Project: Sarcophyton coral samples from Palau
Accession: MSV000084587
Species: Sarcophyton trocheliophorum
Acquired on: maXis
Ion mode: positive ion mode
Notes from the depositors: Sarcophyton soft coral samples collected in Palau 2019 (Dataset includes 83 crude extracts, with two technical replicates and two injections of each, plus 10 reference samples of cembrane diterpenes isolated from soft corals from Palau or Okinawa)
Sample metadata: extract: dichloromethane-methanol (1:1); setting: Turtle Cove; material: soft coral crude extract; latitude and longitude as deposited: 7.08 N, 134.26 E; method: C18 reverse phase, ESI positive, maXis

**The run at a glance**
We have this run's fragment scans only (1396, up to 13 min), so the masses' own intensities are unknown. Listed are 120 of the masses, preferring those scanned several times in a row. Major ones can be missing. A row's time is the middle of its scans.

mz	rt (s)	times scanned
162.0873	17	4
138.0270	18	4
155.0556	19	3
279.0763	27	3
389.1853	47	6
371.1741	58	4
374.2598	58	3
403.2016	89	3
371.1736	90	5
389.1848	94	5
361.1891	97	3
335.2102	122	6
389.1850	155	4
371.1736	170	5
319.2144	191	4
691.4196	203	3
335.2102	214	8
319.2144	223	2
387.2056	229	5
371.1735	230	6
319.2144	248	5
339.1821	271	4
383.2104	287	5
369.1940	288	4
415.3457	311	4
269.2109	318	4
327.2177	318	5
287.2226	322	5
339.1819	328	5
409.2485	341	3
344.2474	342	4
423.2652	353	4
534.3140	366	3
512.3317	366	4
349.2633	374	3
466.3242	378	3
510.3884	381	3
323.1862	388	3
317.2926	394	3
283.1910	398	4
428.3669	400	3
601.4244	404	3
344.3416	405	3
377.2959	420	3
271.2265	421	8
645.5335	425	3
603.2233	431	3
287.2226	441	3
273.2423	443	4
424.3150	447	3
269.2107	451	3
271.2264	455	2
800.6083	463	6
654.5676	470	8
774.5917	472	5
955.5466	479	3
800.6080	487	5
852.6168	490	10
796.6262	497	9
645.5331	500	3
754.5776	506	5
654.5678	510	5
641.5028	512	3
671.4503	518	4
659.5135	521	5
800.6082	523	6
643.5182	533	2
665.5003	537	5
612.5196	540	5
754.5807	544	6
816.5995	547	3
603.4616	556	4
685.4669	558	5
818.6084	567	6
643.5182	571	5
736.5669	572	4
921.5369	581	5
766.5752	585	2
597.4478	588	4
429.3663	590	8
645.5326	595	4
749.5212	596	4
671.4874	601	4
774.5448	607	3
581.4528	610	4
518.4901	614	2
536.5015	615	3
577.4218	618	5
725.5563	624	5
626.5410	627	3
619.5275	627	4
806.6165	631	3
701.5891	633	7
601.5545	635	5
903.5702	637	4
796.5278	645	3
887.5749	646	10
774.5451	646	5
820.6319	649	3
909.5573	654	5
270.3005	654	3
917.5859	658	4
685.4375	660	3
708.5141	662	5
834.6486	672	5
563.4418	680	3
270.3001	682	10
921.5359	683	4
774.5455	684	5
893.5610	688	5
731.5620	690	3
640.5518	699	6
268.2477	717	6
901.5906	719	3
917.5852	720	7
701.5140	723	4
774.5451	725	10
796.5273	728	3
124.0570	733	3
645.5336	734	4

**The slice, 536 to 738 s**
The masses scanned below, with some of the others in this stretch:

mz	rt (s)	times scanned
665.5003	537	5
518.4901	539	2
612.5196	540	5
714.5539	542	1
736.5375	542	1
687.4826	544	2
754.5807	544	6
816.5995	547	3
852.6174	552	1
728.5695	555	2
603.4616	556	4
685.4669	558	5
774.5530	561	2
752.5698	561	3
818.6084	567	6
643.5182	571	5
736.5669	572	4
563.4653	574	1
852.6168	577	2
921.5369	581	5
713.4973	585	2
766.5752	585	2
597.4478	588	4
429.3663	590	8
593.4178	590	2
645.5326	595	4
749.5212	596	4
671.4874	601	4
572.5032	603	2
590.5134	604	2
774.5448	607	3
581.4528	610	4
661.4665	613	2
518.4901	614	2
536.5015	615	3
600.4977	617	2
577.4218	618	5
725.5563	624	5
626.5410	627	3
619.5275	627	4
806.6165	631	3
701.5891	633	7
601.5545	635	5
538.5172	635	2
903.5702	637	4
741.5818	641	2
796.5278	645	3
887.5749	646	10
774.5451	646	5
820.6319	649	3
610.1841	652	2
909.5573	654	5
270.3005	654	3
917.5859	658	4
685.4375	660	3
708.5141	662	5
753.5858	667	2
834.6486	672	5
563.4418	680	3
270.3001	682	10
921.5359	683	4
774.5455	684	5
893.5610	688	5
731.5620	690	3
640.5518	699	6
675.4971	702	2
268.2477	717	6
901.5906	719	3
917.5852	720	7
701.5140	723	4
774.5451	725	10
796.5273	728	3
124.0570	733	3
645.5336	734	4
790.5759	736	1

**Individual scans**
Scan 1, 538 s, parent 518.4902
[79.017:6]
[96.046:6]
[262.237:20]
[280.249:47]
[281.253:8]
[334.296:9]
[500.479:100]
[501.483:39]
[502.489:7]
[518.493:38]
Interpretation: Neutral losses: H2O to 500.479. By mass alone: 79.017 C5H3O+.

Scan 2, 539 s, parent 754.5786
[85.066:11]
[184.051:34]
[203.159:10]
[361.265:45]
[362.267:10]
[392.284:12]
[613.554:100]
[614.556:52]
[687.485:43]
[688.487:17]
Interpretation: Tentative composition C43H81NO7P+.
Annotated peaks: 613.554: C41H73O3+

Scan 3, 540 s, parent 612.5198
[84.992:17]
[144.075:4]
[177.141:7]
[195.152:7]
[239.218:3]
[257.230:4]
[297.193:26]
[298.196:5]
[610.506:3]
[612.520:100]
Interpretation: Tentative formulas, best first: C36H70NO6+, score 0.28.

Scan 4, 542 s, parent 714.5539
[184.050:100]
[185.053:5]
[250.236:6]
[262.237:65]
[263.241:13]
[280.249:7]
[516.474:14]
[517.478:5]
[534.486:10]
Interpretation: Tentative composition C40H76NO9+.

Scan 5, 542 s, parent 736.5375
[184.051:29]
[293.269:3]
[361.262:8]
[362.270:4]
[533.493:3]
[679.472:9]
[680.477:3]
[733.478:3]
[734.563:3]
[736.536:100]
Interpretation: Tentative composition C40H75NNaO9+. Another ion of the same compound would help confirm this.

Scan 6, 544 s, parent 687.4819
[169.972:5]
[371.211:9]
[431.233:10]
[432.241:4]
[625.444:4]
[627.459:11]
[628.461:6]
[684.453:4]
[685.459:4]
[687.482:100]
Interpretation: Tentative composition C39H68NaO8+.

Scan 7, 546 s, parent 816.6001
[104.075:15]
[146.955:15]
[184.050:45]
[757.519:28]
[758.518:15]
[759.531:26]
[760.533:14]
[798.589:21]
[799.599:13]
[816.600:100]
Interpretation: Neutral losses: H2O to 798.589.

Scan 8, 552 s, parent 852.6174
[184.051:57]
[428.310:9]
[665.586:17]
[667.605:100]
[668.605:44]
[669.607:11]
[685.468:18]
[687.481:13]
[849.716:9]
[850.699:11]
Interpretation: Tentative composition C48H87NO9P+.
Annotated peaks: 685.468: C37H68NO8P+•; 667.605: C45H79O3+; 184.051: C12H8O2+•

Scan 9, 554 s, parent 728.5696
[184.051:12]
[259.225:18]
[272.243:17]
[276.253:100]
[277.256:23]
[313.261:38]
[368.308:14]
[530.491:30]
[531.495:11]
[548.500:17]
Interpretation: Probably HexCer 35:2;O3, C41H77NO9, as [M+H]+.
Annotated peaks: 368.308: C26H40O+•; 276.253: C15H34NO3+

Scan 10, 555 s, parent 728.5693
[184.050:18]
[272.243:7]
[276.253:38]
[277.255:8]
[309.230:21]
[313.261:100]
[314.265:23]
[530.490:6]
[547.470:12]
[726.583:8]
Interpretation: A weak lead: HexCer 35:2;O3, C41H77NO9, [M+H]+.
Annotated peaks: 309.230: C18H31NO3+•; 276.253: C15H34NO3+

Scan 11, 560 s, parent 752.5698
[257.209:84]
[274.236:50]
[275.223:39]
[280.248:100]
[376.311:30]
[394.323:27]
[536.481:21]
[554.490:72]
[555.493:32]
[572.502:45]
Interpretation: Tentative composition C43H78NO9+. Another ion of the same compound would help confirm this.

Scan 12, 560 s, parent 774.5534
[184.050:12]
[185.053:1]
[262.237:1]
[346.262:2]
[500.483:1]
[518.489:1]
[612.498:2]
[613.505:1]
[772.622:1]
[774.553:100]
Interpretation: A weak lead: HexCer 37:4;O3, C43H77NO9, [M+Na]+. A better scan would help confirm this.
Annotated peaks: 774.553: C43H77NNaO9+ (precursor); 613.505: C36H69O7+; 518.489: C32H65NNaO2+; 500.483: C34H62NO+; 184.050: C10H9NaO2+•

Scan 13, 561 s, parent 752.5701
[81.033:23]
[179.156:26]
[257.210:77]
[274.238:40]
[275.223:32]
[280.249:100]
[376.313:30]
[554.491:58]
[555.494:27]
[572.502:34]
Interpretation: Tentative composition C43H78NO9+.

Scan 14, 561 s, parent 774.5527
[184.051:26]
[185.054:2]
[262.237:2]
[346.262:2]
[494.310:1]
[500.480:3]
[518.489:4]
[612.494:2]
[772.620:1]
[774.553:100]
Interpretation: Tentative composition C43H77NNaO9+. A better scan would help confirm this.

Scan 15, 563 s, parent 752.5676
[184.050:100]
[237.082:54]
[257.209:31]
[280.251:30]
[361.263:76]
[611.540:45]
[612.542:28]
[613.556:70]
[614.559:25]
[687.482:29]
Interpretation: Tentative composition C43H78NO9+. Another ion of the same compound would help confirm this.

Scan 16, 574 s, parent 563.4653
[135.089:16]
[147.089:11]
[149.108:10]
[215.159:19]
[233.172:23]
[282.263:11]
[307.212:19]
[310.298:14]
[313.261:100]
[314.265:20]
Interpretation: Tentative formulas, best first: C30H63N2O7+, score 0.29. By mass alone: 149.108 C9H13N2+.

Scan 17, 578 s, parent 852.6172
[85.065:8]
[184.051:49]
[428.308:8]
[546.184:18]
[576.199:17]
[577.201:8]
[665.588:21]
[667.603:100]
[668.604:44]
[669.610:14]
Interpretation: Tentative composition C48H87NO9P+.
Annotated peaks: 667.603: C45H79O3+; 665.588: C45H77O3+; 85.065: C5H9O+

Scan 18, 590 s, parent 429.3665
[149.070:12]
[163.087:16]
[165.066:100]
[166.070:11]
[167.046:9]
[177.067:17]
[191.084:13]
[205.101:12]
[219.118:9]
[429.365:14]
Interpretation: Unknown.

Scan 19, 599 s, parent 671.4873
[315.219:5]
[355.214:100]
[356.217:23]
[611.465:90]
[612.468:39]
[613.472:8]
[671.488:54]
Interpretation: Tentative composition C39H68NaO7+.

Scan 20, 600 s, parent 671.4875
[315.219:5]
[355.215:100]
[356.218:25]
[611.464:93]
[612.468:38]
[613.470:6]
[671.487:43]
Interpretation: Tentative composition C39H68NaO7+.

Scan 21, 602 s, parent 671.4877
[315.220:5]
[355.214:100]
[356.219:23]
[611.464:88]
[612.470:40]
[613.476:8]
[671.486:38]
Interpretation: Tentative composition C39H68NaO7+.

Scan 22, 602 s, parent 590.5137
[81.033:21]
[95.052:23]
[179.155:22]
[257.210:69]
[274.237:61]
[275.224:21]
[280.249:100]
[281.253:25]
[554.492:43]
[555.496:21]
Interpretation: Neutral losses: 2 H2O to 554.492. By mass alone: 81.033 C5H5O+.

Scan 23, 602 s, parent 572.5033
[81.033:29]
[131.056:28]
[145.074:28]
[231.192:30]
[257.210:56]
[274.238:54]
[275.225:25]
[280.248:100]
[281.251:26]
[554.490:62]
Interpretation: Not annotated.

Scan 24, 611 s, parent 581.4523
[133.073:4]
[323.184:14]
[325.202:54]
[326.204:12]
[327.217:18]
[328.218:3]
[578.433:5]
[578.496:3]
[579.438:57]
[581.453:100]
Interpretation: Tentative formulas, best first: C33H61N2O6+, score 0.09.

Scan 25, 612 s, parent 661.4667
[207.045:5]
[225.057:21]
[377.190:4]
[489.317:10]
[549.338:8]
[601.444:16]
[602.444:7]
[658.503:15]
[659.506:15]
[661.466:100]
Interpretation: Tentative composition C37H66NaO8+.

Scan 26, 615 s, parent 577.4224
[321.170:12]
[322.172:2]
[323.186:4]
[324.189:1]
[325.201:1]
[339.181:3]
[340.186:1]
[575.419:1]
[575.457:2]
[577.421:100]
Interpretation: Tentative formulas, best first: C33H57N2O6+, score 0.40.

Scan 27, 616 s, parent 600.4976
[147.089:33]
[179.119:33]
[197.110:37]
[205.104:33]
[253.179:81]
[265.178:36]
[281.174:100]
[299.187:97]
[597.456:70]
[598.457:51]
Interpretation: Not annotated.

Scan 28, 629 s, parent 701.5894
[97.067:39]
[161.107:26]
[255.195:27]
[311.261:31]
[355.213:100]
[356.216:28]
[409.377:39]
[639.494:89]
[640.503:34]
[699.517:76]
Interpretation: No annotation.

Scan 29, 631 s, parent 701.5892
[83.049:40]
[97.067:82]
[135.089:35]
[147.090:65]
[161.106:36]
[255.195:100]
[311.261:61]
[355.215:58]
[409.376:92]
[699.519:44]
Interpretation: No confident match or formula.

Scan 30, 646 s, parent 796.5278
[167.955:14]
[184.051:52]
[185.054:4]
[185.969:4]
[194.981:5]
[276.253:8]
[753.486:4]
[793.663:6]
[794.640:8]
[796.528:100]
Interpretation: Tentative composition C45H76NNaO7P+. Another ion of the same compound would help confirm this.
Annotated peaks: 796.528: C45H76NNaO7P+ (precursor); 276.253: C15H34NO3+; 194.981: C6H5NaO4P+

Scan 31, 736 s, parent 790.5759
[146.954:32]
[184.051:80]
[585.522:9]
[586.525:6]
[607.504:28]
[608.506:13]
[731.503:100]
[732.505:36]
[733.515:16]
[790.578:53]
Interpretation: Tentative composition C46H81NO7P+. This spectrum alone may not be enough to confirm it.
Annotated peaks: 790.578: C46H81NO7P+ (precursor); 733.515: C43H74O7P+; 731.503: C43H72O7P+; 607.504: C34H72O6P+; 585.522: C39H69O3+

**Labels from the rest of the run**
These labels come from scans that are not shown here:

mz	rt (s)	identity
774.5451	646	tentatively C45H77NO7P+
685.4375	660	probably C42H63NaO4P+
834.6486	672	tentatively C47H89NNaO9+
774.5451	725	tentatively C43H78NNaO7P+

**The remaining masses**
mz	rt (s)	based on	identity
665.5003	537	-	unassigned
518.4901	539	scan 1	unassigned
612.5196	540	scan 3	unassigned
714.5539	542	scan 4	tentatively C40H76NO9+
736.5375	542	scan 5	tentatively C40H75NNaO9+
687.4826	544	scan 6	tentatively C39H68NaO8+
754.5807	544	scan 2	tentatively C43H81NO7P+
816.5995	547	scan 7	unassigned
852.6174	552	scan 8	tentatively C48H87NO9P+
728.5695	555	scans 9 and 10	likely HexCer 35:2;O3, C41H77NO9 [M+H]+
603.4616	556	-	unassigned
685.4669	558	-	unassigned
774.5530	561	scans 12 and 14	tentatively HexCer 37:4;O3, C43H77NO9 [M+Na]+
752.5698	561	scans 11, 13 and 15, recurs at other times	tentatively C43H78NO9+ (perhaps background, or a peak's tail)
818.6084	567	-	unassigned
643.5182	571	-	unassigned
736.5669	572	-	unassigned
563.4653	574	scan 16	unassigned
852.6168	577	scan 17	tentatively C48H87NO9P+
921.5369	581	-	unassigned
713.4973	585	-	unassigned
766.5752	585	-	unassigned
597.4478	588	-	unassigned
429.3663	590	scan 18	unassigned
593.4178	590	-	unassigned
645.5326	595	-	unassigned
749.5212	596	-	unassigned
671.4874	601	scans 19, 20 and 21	tentatively C39H68NaO7+
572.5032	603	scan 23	unassigned
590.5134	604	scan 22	unassigned
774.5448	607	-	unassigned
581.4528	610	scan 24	unassigned
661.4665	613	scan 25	tentatively C37H66NaO8+
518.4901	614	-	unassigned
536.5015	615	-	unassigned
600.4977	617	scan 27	unassigned
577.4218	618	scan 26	unassigned
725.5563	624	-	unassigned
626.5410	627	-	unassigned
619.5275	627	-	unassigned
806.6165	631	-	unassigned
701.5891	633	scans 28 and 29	unassigned
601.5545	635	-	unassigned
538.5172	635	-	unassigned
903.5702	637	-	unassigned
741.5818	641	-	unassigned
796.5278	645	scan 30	tentatively C45H76NNaO7P+
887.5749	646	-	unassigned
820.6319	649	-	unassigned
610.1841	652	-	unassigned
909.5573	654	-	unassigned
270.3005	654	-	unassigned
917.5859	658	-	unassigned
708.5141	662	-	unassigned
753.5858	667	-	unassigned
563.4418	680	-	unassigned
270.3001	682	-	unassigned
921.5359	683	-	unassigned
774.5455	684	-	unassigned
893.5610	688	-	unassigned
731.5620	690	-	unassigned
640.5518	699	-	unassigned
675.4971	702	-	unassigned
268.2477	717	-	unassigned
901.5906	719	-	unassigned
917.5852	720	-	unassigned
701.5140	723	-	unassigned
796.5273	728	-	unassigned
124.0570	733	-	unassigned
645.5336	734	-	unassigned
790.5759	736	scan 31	tentatively C46H81NO7P+